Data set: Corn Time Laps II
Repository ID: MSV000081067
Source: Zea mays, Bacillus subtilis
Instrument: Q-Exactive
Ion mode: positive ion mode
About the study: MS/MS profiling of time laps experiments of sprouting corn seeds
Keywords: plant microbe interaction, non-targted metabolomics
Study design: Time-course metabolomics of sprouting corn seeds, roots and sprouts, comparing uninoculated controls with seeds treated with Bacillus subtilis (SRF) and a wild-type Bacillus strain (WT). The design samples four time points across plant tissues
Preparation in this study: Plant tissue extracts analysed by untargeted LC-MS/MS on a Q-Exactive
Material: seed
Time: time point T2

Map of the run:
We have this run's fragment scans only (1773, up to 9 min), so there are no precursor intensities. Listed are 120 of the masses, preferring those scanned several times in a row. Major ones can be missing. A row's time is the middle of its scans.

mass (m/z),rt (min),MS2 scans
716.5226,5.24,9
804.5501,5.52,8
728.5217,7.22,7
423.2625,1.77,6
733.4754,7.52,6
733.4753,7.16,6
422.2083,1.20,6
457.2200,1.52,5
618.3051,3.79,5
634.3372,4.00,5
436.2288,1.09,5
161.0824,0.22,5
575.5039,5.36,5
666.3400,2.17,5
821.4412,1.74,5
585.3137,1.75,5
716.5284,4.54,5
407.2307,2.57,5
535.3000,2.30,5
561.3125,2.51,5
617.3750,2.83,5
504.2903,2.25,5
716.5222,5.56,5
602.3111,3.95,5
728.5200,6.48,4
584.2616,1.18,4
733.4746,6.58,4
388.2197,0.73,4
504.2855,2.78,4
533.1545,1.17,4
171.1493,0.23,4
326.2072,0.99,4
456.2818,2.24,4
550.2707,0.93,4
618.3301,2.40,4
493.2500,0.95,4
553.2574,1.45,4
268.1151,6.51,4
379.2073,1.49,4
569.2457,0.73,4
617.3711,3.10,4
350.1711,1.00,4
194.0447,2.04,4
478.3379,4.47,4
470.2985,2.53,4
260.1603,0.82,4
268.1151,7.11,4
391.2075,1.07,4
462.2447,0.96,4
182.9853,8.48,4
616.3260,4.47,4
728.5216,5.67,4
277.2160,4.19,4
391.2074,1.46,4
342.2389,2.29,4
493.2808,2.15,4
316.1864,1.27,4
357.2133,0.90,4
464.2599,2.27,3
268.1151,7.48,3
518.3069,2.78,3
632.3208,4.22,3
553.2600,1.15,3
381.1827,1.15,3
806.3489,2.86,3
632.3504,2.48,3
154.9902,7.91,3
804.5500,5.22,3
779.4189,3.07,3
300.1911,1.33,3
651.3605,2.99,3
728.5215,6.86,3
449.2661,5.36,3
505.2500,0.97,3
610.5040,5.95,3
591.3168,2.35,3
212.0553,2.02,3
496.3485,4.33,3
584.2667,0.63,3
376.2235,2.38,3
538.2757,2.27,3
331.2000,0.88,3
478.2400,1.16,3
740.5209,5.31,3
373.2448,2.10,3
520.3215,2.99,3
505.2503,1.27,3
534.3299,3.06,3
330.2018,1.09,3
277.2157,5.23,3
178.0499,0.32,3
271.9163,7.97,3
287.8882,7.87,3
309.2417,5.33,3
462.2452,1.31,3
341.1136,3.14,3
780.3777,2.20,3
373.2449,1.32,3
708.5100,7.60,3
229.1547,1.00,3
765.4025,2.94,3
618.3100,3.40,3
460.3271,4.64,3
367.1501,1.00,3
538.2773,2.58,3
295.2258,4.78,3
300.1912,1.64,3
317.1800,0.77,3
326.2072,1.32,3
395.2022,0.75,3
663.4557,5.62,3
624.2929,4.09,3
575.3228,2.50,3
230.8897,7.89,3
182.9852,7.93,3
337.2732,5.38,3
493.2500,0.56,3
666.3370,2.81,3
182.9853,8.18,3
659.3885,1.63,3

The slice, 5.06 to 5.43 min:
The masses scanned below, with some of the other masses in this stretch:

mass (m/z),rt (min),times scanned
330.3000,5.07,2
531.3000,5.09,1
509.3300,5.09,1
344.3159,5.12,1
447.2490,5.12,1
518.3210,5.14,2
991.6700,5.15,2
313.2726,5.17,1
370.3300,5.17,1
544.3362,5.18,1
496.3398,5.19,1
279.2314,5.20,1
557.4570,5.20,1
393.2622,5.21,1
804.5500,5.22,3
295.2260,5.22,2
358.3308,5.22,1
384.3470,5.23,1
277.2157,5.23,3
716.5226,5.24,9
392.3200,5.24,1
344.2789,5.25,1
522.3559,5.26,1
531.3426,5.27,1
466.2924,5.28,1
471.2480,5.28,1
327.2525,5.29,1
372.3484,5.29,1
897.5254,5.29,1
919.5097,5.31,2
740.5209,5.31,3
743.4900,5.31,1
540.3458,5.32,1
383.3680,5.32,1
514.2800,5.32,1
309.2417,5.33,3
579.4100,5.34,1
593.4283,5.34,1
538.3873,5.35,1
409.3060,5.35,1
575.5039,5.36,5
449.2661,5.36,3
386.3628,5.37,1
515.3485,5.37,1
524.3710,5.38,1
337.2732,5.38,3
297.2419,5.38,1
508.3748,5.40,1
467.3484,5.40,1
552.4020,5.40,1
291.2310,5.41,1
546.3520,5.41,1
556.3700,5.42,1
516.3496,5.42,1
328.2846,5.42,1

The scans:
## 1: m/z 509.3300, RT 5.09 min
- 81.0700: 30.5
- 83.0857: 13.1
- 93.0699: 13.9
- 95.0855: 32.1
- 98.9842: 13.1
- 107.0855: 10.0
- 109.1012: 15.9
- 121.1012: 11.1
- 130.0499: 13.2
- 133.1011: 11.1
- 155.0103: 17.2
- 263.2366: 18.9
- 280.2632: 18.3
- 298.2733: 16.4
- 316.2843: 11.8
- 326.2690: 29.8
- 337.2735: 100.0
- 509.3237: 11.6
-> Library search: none. No formula scored well. Small ions: 133.1011 C10H13+, 130.0499 C5H8NO3+, 121.1012 C9H13+, 109.1012 C8H13+, 107.0855 C8H11+, 95.0855 C7H11+, 93.0699 C7H9+, 83.0857 C6H11+, 81.0700 C6H9+.

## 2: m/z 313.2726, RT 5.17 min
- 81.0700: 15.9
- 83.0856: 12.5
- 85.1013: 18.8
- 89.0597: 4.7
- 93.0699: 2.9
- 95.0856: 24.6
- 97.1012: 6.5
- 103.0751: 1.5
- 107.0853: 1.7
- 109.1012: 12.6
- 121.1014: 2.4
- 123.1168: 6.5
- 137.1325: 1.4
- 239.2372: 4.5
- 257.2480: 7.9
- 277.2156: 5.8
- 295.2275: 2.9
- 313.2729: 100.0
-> Tentatively the lipid MG 16:0 (C19H38O4, [M+H-H2O]+).
Peaks:
  m/z 81.0700 C6H9+
  m/z 83.0856 C6H11+
  m/z 85.1013 C6H13+
  m/z 93.0699 C7H9+
  m/z 95.0856 C7H11+
  m/z 97.1012 C7H13+
  m/z 103.0751 C5H11O2+
  m/z 107.0853 C8H11+
  m/z 109.1012 C8H13+
  m/z 121.1014 C9H13+
  m/z 123.1168 C9H15+
  m/z 137.1325 C10H17+
  m/z 239.2372 C16H31O+ (loss of C3H6O2)
  m/z 257.2480 C16H33O2+ (loss of C3H4O)
  m/z 313.2729 C19H37O3+ (precursor)

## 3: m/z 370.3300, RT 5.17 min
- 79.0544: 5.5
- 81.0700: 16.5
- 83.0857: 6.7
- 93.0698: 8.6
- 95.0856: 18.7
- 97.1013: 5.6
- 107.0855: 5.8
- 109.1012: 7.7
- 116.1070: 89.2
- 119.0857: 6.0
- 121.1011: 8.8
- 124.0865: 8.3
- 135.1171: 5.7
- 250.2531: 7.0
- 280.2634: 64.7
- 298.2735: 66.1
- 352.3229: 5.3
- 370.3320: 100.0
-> Tentatively the lipid Cer 22:1;O2 (C22H43NO3, [M+H]+).
Peaks:
  m/z 79.0544 C6H7+
  m/z 81.0700 C6H9+
  m/z 83.0857 C6H11+
  m/z 93.0698 C7H9+
  m/z 95.0856 C7H11+
  m/z 97.1013 C7H13+
  m/z 107.0855 C8H11+
  m/z 109.1012 C8H13+
  m/z 116.1070 C6H14NO+
  m/z 119.0857 C9H11+
  m/z 121.1011 C9H13+
  m/z 135.1171 C10H15+
  m/z 250.2531 C17H32N+
  m/z 280.2634 C18H34NO+ (loss of C4H10O2)
  m/z 298.2735 C18H36NO2+ (loss of C4H8O)
  m/z 352.3229 C22H42NO2+ (loss of H2O)
  m/z 370.3320 C22H44NO3+ (precursor)

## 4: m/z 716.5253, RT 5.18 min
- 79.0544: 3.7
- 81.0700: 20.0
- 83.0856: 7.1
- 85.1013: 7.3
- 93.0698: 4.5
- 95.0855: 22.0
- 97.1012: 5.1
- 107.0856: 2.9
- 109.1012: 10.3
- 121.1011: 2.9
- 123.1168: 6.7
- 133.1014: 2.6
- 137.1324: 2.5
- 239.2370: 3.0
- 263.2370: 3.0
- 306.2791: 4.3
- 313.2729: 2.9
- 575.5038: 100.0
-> [M+H]+ of PE 34:2, C39H74NO8P (rule-based lipid annotation).
Peaks:
  m/z 81.0700 C6H9+
  m/z 83.0856 C6H11+
  m/z 85.1013 C6H13+
  m/z 93.0698 C7H9+
  m/z 95.0855 C7H11+
  m/z 97.1012 C7H13+
  m/z 109.1012 C8H13+
  m/z 123.1168 C9H15+
  m/z 306.2791 C20H36NO+
  m/z 575.5038 C37H67O4+

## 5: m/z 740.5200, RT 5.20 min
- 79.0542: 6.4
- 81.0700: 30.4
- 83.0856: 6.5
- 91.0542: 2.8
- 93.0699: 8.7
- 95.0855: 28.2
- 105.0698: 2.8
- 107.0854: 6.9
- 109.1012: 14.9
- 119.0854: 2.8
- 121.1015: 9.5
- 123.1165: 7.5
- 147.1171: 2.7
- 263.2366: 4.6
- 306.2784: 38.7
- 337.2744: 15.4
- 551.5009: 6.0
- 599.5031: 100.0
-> [M+H]+ of PE 36:4, C41H74NO8P (rule-based lipid annotation).
Peaks:
  m/z 79.0542 C6H7+
  m/z 81.0700 C6H9+
  m/z 83.0856 C6H11+
  m/z 93.0699 C7H9+
  m/z 95.0855 C7H11+
  m/z 107.0854 C8H11+
  m/z 109.1012 C8H13+
  m/z 121.1015 C9H13+
  m/z 123.1165 C9H15+
  m/z 263.2366 C18H31O+
  m/z 306.2784 C20H36NO+
  m/z 337.2744 C21H37O3+
  m/z 551.5009 C35H67O4+
  m/z 599.5031 C39H67O4+

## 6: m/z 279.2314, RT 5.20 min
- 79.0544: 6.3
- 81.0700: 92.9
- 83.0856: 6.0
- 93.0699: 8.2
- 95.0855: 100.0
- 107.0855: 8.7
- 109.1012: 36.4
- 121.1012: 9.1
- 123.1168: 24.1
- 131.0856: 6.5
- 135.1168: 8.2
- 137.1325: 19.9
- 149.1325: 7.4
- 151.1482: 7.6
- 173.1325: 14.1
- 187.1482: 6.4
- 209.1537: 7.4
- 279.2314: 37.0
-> C18H30O2, seen as [M+H]+: FA 18:3.
Peaks:
  m/z 79.0544 C6H7+
  m/z 81.0700 C6H9+
  m/z 83.0856 C6H11+
  m/z 93.0699 C7H9+
  m/z 95.0855 C7H11+
  m/z 107.0855 C8H11+
  m/z 109.1012 C8H13+
  m/z 121.1012 C9H13+
  m/z 123.1168 C9H15+
  m/z 131.0856 C10H11+
  m/z 135.1168 C10H15+
  m/z 137.1325 C10H17+
  m/z 149.1325 C11H17+
  m/z 151.1482 C11H19+
  m/z 209.1537 C13H21O2+ (loss of C5H10)
  m/z 279.2314 C18H31O2+ (precursor)

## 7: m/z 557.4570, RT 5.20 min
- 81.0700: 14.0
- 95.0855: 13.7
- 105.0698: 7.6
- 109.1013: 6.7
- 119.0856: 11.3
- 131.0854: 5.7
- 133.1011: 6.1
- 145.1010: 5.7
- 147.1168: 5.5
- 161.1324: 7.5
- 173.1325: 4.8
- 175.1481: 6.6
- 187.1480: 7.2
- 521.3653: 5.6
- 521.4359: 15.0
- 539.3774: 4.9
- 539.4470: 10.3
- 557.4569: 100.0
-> Elutes with scan 6, and the two masses fit one molecule, C18H30O2, as [M+H]+ there and [2M+H]+ here. The ion is then C36H61O4+.
Peaks:
  m/z 81.0700 C6H9+
  m/z 95.0855 C7H11+
  m/z 105.0698 C8H9+
  m/z 109.1013 C8H13+
  m/z 119.0856 C9H11+
  m/z 131.0854 C10H11+
  m/z 133.1011 C10H13+
  m/z 145.1010 C11H13+
  m/z 147.1168 C11H15+
  m/z 161.1324 C12H17+
  m/z 173.1325 C13H17+
  m/z 175.1481 C13H19+
  m/z 187.1480 C14H19+
  m/z 521.4359 C36H57O2+ (loss of 2 H2O)
  m/z 539.4470 C36H59O3+ (loss of H2O)
  m/z 557.4569 C36H61O4+ (precursor)

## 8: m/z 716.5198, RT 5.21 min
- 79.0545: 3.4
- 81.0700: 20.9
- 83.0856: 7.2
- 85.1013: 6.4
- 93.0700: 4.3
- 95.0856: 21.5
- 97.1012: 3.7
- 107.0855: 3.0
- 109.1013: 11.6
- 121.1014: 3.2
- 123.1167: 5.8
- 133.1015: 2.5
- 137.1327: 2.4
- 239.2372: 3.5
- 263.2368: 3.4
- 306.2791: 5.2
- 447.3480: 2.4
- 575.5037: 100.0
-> Fragments are those of a phosphatidylethanolamine. Mass fits PE 34:2, C39H74NO8P, as [M+H]+.
Peaks:
  m/z 81.0700 C6H9+
  m/z 83.0856 C6H11+
  m/z 85.1013 C6H13+
  m/z 93.0700 C7H9+
  m/z 95.0856 C7H11+
  m/z 109.1013 C8H13+
  m/z 123.1167 C9H15+
  m/z 306.2791 C20H36NO+
  m/z 575.5037 C37H67O4+

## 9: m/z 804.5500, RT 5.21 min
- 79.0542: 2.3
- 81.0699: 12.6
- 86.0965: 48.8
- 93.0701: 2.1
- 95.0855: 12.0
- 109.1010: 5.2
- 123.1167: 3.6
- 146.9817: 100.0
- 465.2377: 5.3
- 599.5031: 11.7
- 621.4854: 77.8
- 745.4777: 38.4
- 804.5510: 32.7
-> Tentatively the lipid PC 36:4 (C44H80NO8P, [M+Na]+).
Peaks:
  m/z 81.0699 C6H9+
  m/z 86.0965 C5H12N+
  m/z 95.0855 C7H11+
  m/z 109.1010 C8H13+
  m/z 146.9817 C2H5NaO4P+
  m/z 745.4777 C41H71NaO8P+ (loss of C3H9N)
  m/z 804.5510 C44H80NNaO8P+ (precursor)

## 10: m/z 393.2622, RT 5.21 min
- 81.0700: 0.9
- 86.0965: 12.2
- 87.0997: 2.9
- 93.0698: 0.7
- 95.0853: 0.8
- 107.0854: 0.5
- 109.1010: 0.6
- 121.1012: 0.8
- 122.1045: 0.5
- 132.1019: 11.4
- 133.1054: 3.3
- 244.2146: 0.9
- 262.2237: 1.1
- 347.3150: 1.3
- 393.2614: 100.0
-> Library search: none. No formula scored well. Small ions: 121.1012 C9H13+, 109.1010 C8H13+, 95.0853 C7H11+, 93.0698 C7H9+, 86.0965 C5H12N+, 81.0700 C6H9+. Often a marker: 86.0965 (leucine or isoleucine immonium); isomers are possible.

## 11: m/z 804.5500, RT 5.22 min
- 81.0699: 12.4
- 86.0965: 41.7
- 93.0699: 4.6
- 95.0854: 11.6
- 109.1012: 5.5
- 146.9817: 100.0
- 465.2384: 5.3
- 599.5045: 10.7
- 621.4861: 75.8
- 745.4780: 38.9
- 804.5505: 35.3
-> Tentatively the lipid PC 36:4 (C44H80NO8P, [M+Na]+).
Peaks:
  m/z 81.0699 C6H9+
  m/z 86.0965 C5H12N+
  m/z 93.0699 C7H9+
  m/z 95.0854 C7H11+
  m/z 109.1012 C8H13+
  m/z 146.9817 C2H5NaO4P+
  m/z 745.4780 C41H71NaO8P+ (loss of C3H9N)
  m/z 804.5505 C44H80NNaO8P+ (precursor)

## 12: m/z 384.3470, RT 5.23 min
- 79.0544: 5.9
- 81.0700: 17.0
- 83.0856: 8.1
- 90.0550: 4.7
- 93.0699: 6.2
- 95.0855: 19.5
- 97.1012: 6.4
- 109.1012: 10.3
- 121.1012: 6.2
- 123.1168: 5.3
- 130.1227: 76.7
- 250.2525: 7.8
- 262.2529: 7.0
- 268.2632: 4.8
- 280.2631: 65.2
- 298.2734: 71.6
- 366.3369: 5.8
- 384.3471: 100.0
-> Tentatively the lipid Cer 23:1;O2 (C23H45NO3, [M+H]+).
Peaks:
  m/z 79.0544 C6H7+
  m/z 81.0700 C6H9+
  m/z 83.0856 C6H11+
  m/z 90.0550 C3H8NO2+
  m/z 93.0699 C7H9+
  m/z 95.0855 C7H11+
  m/z 97.1012 C7H13+
  m/z 109.1012 C8H13+
  m/z 121.1012 C9H13+
  m/z 123.1168 C9H15+
  m/z 130.1227 C7H16NO+
  m/z 250.2525 C17H32N+
  m/z 268.2632 C17H34NO+
  m/z 280.2631 C18H34NO+
  m/z 298.2734 C18H36NO2+ (loss of C5H10O)
  m/z 366.3369 C23H44NO2+ (loss of H2O)
  m/z 384.3471 C23H46NO3+ (precursor)

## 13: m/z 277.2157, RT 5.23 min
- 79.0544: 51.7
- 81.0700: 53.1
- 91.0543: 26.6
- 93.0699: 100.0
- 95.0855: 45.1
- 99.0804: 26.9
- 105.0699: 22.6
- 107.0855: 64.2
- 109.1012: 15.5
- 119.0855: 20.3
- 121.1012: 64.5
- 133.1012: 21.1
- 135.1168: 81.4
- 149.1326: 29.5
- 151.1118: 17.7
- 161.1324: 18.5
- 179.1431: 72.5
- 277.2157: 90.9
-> The ion is C18H29O2+.
Peaks:
  m/z 79.0544 C6H7+
  m/z 81.0700 C6H9+
  m/z 91.0543 C7H7+
  m/z 93.0699 C7H9+
  m/z 95.0855 C7H11+
  m/z 99.0804 C6H11O+
  m/z 105.0699 C8H9+
  m/z 107.0855 C8H11+
  m/z 109.1012 C8H13+
  m/z 119.0855 C9H11+
  m/z 121.1012 C9H13+
  m/z 133.1012 C10H13+
  m/z 135.1168 C10H15+
  m/z 149.1326 C11H17+
  m/z 151.1118 C10H15O+
  m/z 161.1324 C12H17+
  m/z 179.1431 C12H19O+ (loss of C6H10O)
  m/z 277.2157 C18H29O2+ (precursor)

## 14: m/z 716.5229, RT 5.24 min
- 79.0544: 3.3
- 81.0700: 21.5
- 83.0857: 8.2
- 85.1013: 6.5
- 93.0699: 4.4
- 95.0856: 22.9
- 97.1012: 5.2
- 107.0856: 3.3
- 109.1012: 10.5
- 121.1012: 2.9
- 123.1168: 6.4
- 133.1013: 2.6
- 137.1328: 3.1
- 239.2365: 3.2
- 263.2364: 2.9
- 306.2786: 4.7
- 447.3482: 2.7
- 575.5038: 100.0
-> Lipid: PE 34:2 (C39H74NO8P, [M+H]+). Only the total of carbons and double bonds is known.
Peaks:
  m/z 81.0700 C6H9+
  m/z 83.0857 C6H11+
  m/z 85.1013 C6H13+
  m/z 93.0699 C7H9+
  m/z 95.0856 C7H11+
  m/z 97.1012 C7H13+
  m/z 109.1012 C8H13+
  m/z 123.1168 C9H15+
  m/z 306.2786 C20H36NO+
  m/z 575.5038 C37H67O4+

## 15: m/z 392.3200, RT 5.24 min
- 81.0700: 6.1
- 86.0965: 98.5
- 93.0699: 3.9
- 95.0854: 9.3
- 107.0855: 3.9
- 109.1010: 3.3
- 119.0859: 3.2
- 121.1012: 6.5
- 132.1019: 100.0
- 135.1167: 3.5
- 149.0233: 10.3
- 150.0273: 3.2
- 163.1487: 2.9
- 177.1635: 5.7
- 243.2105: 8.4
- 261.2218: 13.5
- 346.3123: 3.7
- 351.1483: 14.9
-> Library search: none. No formula scored well. Small ions: 121.1012 C9H13+, 95.0854 C7H11+, 86.0965 C5H12N+, 81.0700 C6H9+. Often a marker: 86.0965 (leucine or isoleucine immonium); isomers are possible.

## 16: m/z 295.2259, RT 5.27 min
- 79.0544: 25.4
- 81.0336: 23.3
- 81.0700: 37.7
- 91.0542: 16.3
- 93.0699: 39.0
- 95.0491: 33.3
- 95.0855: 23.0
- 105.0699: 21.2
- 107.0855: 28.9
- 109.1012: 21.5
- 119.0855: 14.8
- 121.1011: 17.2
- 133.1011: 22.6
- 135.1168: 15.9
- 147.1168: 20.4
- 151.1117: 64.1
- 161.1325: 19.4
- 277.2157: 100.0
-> The ion is C18H31O3+. Likely class: Fatty Acyls.
Peaks:
  m/z 79.0544 C6H7+
  m/z 81.0336 C5H5O+
  m/z 81.0700 C6H9+
  m/z 91.0542 C7H7+
  m/z 93.0699 C7H9+
  m/z 95.0491 C6H7O+
  m/z 95.0855 C7H11+
  m/z 105.0699 C8H9+
  m/z 107.0855 C8H11+
  m/z 109.1012 C8H13+
  m/z 119.0855 C9H11+
  m/z 121.1011 C9H13+
  m/z 133.1011 C10H13+
  m/z 135.1168 C10H15+
  m/z 147.1168 C11H15+
  m/z 151.1117 C10H15O+
  m/z 161.1325 C12H17+
  m/z 277.2157 C18H29O2+ (loss of H2O)

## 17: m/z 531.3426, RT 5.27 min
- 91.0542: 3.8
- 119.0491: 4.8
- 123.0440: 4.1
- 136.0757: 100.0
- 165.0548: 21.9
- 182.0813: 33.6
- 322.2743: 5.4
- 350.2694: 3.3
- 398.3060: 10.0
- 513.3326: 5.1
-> Likely formula C30H46N2O6 ([M+H]+, ion C30H47N2O6+).
Peaks:
  m/z 119.0491 C8H7O+
  m/z 123.0440 C7H7O2+
  m/z 136.0757 C8H10NO+
  m/z 165.0548 C9H9O3+
  m/z 182.0813 C9H12NO3+
  m/z 322.2743 C20H36NO2+
  m/z 398.3060 C26H40NO2+
  m/z 513.3326 C30H45N2O5+ (loss of H2O)
Chance of each structure for C30H46N2O6 [M+H]+:
  CCCCCC=CCC=CCCCCCCCC(=O)NC(CO)C(=O)NC(Cc1ccc(O)cc1)C(=O)O (in silico) 13%
  CCCCCC=CCC=CCCCCCCCC(=O)NC(Cc1ccc(O)cc1)C(=O)NC(CO)C(=O)O (in silico) 10%
  other 77%

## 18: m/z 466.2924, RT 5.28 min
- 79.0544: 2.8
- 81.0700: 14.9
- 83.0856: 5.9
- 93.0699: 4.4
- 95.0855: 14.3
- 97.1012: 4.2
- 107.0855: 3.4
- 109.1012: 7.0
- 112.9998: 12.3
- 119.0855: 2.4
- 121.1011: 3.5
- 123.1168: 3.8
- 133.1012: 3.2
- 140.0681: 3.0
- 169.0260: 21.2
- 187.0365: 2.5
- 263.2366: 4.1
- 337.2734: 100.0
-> Tentatively CCCCCC=CCC=CCCCCCCCC(=O)OCC(O)COP(=O)(O)OC or a related isomer (C22H41O7P, [M+NH4]+). Likely class: Glycerophospholipids.
Peaks:
  m/z 81.0700 C6H9+
  m/z 83.0856 C6H11+
  m/z 93.0699 C7H9+
  m/z 95.0855 C7H11+
  m/z 97.1012 C7H13+
  m/z 109.1012 C8H13+
  m/z 112.9998 CH6O4P+
  m/z 169.0260 C4H10O5P+
  m/z 263.2366 C18H31O+
  m/z 337.2734 C21H37O3+

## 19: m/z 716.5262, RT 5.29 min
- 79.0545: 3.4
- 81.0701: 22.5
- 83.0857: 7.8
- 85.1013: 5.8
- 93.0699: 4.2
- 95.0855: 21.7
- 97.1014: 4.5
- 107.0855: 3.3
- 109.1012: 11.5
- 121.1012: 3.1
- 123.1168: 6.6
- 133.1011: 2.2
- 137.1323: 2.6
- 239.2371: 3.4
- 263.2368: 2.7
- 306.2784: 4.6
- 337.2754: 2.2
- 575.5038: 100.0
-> The ion is C39H75NO8P+.
Peaks:
  m/z 81.0701 C6H9+
  m/z 83.0857 C6H11+
  m/z 85.1013 C6H13+
  m/z 93.0699 C7H9+
  m/z 95.0855 C7H11+
  m/z 97.1014 C7H13+
  m/z 109.1012 C8H13+
  m/z 123.1168 C9H15+
  m/z 306.2784 C20H36NO+
  m/z 575.5038 C37H67O4+

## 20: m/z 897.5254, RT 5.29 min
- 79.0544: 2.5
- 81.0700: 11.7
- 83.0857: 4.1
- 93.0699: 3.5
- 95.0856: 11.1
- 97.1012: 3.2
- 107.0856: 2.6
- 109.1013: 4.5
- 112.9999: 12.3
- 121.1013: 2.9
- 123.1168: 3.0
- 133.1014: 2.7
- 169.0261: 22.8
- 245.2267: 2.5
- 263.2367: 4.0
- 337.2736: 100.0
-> Comes out with scan 18, and together they fit one molecule, C22H41O7P, as [M+NH4]+ there and [2M+H]+ here. So this ion is probably C44H83O14P2+.
Peaks:
  m/z 81.0700 C6H9+
  m/z 83.0857 C6H11+
  m/z 95.0856 C7H11+
  m/z 109.1013 C8H13+
  m/z 112.9999 CH6O4P+
  m/z 169.0261 C4H10O5P+
  m/z 263.2367 C18H31O+
  m/z 337.2736 C21H37O3+

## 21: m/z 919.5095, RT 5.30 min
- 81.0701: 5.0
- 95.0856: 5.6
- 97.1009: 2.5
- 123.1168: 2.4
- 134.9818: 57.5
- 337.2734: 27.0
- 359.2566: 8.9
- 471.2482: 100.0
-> Comes out with scan 18, and the two masses fit one molecule, C22H41O7P, as [M+NH4]+ there and [2M+Na]+ here. So this ion is probably C44H82NaO14P2+.
Peaks:
  m/z 81.0701 C6H9+
  m/z 95.0856 C7H11+
  m/z 134.9818 CH5NaO4P+

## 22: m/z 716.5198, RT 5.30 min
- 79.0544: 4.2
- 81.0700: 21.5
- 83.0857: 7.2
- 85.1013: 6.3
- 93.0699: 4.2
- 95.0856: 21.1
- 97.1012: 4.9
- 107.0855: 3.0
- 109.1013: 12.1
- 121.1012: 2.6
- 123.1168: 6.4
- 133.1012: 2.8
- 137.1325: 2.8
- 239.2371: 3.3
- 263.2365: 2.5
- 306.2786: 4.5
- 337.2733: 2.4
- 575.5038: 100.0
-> PE 34:2, C39H74NO8P, [M+H]+; phosphatidylethanolamine by its class-specific fragments.
Peaks:
  m/z 79.0544 C6H7+
  m/z 81.0700 C6H9+
  m/z 83.0857 C6H11+
  m/z 85.1013 C6H13+
  m/z 93.0699 C7H9+
  m/z 95.0856 C7H11+
  m/z 97.1012 C7H13+
  m/z 109.1013 C8H13+
  m/z 123.1168 C9H15+
  m/z 306.2786 C20H36NO+
  m/z 575.5038 C37H67O4+

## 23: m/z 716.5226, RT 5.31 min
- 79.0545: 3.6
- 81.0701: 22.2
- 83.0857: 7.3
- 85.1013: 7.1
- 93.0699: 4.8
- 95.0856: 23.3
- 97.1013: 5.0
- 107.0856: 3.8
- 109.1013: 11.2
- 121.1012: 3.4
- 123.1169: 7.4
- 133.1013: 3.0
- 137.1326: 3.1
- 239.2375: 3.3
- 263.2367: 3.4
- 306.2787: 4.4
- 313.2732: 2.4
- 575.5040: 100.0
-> Level 3: PE 34:2 | C39H74NO8P | [M+H]+.
Peaks:
  m/z 81.0701 C6H9+
  m/z 83.0857 C6H11+
  m/z 85.1013 C6H13+
  m/z 93.0699 C7H9+
  m/z 95.0856 C7H11+
  m/z 97.1013 C7H13+
  m/z 109.1013 C8H13+
  m/z 123.1169 C9H15+
  m/z 306.2787 C20H36NO+
  m/z 575.5040 C37H67O4+

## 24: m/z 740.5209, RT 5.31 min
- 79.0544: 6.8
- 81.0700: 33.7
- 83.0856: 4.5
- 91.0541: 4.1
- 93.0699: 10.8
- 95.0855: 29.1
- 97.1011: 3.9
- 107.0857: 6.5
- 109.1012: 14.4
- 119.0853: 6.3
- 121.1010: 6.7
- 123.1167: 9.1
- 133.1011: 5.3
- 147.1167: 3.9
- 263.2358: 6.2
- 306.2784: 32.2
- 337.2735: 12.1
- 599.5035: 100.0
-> [M+H]+ of PE 36:4, C41H74NO8P (rule-based lipid annotation). Sum composition; the individual chains are not resolved.
Peaks:
  m/z 79.0544 C6H7+
  m/z 81.0700 C6H9+
  m/z 83.0856 C6H11+
  m/z 91.0541 C7H7+
  m/z 93.0699 C7H9+
  m/z 95.0855 C7H11+
  m/z 107.0857 C8H11+
  m/z 109.1012 C8H13+
  m/z 119.0853 C9H11+
  m/z 121.1010 C9H13+
  m/z 123.1167 C9H15+
  m/z 133.1011 C10H13+
  m/z 263.2358 C18H31O+
  m/z 306.2784 C20H36NO+
  m/z 337.2735 C21H37O3+
  m/z 599.5035 C39H67O4+

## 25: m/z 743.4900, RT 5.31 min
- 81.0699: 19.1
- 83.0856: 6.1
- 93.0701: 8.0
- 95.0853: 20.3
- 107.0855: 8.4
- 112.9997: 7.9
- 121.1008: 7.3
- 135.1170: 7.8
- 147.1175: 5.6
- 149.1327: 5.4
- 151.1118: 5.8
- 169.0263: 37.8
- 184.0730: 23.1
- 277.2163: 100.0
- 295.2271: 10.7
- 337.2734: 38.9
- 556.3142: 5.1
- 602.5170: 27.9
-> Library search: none. No formula scored well. Small ions: 149.1327 C11H17+, 147.1175 C11H15+, 135.1170 C10H15+, 121.1008 C9H13+, 107.0855 C8H11+, 95.0853 C7H11+, 93.0701 C7H9+, 83.0856 C6H11+, 81.0699 C6H9+.

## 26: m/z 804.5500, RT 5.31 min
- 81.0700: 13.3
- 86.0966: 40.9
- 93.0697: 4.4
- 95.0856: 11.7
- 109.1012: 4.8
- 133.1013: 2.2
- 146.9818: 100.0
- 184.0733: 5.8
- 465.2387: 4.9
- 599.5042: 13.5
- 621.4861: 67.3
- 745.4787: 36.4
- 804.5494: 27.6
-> Tentatively the lipid PC 36:4 (C44H80NO8P, [M+Na]+).
Peaks:
  m/z 81.0700 C6H9+
  m/z 86.0966 C5H12N+
  m/z 93.0697 C7H9+
  m/z 95.0856 C7H11+
  m/z 109.1012 C8H13+
  m/z 146.9818 C2H5NaO4P+
  m/z 745.4787 C41H71NaO8P+ (loss of C3H9N)
  m/z 804.5494 C44H80NNaO8P+ (precursor)

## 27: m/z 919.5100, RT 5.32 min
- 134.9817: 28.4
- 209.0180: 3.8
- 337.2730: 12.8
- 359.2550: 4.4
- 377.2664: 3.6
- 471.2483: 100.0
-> Appears at about the same time as scan 18, and together they fit one molecule, C22H41O7P, as [M+NH4]+ there and [2M+Na]+ here. The ion is then C44H82NaO14P2+.
Peaks:
  m/z 134.9817 CH5NaO4P+
  m/z 359.2550 C21H36NaO3+

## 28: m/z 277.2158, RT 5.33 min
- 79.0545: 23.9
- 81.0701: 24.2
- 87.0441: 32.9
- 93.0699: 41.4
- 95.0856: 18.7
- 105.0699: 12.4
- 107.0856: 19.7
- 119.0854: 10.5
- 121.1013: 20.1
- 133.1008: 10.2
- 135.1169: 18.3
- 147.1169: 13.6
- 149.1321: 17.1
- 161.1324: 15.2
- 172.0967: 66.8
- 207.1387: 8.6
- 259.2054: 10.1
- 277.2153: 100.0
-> The ion is C18H29O2+.
Peaks:
  m/z 79.0545 C6H7+
  m/z 81.0701 C6H9+
  m/z 87.0441 C4H7O2+
  m/z 93.0699 C7H9+
  m/z 95.0856 C7H11+
  m/z 105.0699 C8H9+
  m/z 107.0856 C8H11+
  m/z 119.0854 C9H11+
  m/z 121.1013 C9H13+
  m/z 133.1008 C10H13+
  m/z 135.1169 C10H15+
  m/z 147.1169 C11H15+
  m/z 149.1321 C11H17+
  m/z 161.1324 C12H17+
  m/z 207.1387 C13H19O2+ (loss of C5H10)
  m/z 259.2054 C18H27O+ (loss of H2O)
  m/z 277.2153 C18H29O2+ (precursor)

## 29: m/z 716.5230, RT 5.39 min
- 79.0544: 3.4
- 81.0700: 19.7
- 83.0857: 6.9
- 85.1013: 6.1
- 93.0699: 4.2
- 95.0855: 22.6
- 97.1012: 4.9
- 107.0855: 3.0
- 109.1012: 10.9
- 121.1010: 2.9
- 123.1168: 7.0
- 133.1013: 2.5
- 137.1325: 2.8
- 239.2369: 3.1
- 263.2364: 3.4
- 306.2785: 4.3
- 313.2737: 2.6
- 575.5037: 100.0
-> Fragments are those of a phosphatidylethanolamine. Mass fits PE 34:2, C39H74NO8P, as [M+H]+.
Peaks:
  m/z 81.0700 C6H9+
  m/z 83.0857 C6H11+
  m/z 85.1013 C6H13+
  m/z 93.0699 C7H9+
  m/z 95.0855 C7H11+
  m/z 97.1012 C7H13+
  m/z 109.1012 C8H13+
  m/z 123.1168 C9H15+
  m/z 306.2785 C20H36NO+
  m/z 575.5037 C37H67O4+

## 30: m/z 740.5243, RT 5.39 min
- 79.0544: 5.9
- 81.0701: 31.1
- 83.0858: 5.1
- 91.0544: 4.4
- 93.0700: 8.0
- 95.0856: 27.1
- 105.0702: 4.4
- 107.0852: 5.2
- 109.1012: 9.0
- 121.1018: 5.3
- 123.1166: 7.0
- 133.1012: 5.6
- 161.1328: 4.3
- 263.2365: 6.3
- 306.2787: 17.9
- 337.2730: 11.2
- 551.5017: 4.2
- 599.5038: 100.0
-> phosphatidylethanolamine; PE 36:4; C41H74NO8P; [M+H]+.
Peaks:
  m/z 79.0544 C6H7+
  m/z 81.0701 C6H9+
  m/z 83.0858 C6H11+
  m/z 91.0544 C7H7+
  m/z 93.0700 C7H9+
  m/z 95.0856 C7H11+
  m/z 105.0702 C8H9+
  m/z 107.0852 C8H11+
  m/z 109.1012 C8H13+
  m/z 121.1018 C9H13+
  m/z 123.1166 C9H15+
  m/z 133.1012 C10H13+
  m/z 161.1328 C12H17+
  m/z 263.2365 C18H31O+
  m/z 306.2787 C20H36NO+
  m/z 337.2730 C21H37O3+
  m/z 551.5017 C35H67O4+
  m/z 599.5038 C39H67O4+

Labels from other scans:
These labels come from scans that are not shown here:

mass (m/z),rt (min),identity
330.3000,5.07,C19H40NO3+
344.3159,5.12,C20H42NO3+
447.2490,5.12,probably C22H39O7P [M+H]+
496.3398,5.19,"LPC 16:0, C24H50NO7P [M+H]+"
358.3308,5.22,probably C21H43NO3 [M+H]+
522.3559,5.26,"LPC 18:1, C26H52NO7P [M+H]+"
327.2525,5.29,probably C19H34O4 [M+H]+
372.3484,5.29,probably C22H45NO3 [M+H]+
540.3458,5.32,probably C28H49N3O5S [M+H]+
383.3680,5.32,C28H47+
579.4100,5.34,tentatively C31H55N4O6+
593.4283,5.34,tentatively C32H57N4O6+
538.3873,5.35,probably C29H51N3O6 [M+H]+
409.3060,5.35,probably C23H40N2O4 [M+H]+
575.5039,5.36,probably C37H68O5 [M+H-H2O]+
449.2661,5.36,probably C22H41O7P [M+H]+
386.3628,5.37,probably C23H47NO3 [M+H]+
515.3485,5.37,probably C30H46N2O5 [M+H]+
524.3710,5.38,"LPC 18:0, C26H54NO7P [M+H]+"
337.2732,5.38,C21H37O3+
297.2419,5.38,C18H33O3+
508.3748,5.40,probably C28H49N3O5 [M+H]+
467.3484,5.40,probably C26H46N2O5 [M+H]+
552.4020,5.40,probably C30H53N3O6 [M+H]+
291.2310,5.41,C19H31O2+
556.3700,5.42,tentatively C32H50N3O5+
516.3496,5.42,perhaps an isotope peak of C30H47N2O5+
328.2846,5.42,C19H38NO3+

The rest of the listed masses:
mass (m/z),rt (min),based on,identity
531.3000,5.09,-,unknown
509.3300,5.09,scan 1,unknown
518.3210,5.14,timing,probably [M+Na]+ of the molecule that gives 496.3398 (LPC 16:0)
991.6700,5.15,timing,probably [2M+H]+ of the molecule that gives 496.3398 (LPC 16:0)
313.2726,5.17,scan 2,"tentatively MG 16:0, C19H38O4 [M+H-H2O]+"
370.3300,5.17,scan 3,"tentatively Cer 22:1;O2, C22H43NO3 [M+H]+"
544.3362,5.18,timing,probably [M+Na]+ of the molecule that gives 522.3559 (LPC 18:1)
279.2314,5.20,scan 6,"putatively FA 18:3, C18H30O2 [M+H]+"
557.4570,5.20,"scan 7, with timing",probably [2M+H]+ of the molecule that gives 279.2314 (putatively FA 18:3)
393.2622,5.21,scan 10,unknown
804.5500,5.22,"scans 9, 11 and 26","tentatively PC 36:4, C44H80NO8P [M+Na]+"
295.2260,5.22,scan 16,C18H31O3+
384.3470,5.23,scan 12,"tentatively Cer 23:1;O2, C23H45NO3 [M+H]+"
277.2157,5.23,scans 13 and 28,C18H29O2+
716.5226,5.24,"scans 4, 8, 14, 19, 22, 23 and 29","PE 34:2, C39H74NO8P [M+H]+"
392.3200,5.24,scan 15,unknown
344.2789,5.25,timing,probably [M+NH4]+ of the molecule that gives 327.2525 (C19H34O4)
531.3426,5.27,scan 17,probably C30H46N2O6 [M+H]+
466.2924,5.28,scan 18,"tentatively CCCCCC=CCC=CCCCCCCCC(=O)OCC(O)COP(=O)(O)OC or an isomer, C22H41O7P [M+NH4]+"
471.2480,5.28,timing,probably [M+Na]+ of the molecule that gives 466.2924 (tentatively CCCCCC=CCC=CCCCCCCCC(=O)OCC(O)COP(=O)(O)OC or an isomer)
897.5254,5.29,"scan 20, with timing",probably [2M+H]+ of the molecule that gives 466.2924 (tentatively CCCCCC=CCC=CCCCCCCCC(=O)OCC(O)COP(=O)(O)OC or an isomer)
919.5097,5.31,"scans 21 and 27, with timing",probably [2M+Na]+ of the molecule that gives 466.2924 (tentatively CCCCCC=CCC=CCCCCCCCC(=O)OCC(O)COP(=O)(O)OC or an isomer)
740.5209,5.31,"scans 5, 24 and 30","PE 36:4, C41H74NO8P [M+H]+"
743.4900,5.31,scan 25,unknown
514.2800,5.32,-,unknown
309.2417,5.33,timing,probably [M+H-H2O]+ of the molecule that gives 327.2525 (C19H34O4)
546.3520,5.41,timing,probably [M+Na]+ of the molecule that gives 524.3710 (LPC 18:0)

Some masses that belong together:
- At 5.19 min, 3 masses probably come from one molecule, LPC 16:0 (C24H50NO7P): 496.3398 [M+H]+, 518.3210 [M+Na]+ and 991.6700 [2M+H]+.
- At 5.20 min, 2 masses probably come from one molecule, putatively FA 18:3 (C18H30O2): 279.2314 [M+H]+ and 557.4570 [2M+H]+.
- At 5.26 min, 2 masses probably come from one molecule, LPC 18:1 (C26H52NO7P): 522.3559 [M+H]+ and 544.3362 [M+Na]+.
- At 5.28 min, 4 masses probably come from one molecule, tentatively CCCCCC=CCC=CCCCCCCCC(=O)OCC(O)COP(=O)(O)OC or an isomer (C22H41O7P): 466.2924 [M+NH4]+, 471.2480 [M+Na]+, 897.5254 [2M+H]+ and 919.5097 [2M+Na]+.
- At 5.29 min, 3 masses probably come from one molecule, C19H34O4: 327.2525 [M+H]+, 344.2789 [M+NH4]+ and 309.2417 [M+H-H2O]+.
- At 5.38 min, 2 masses probably come from one molecule, LPC 18:0 (C26H54NO7P): 524.3710 [M+H]+ and 546.3520 [M+Na]+.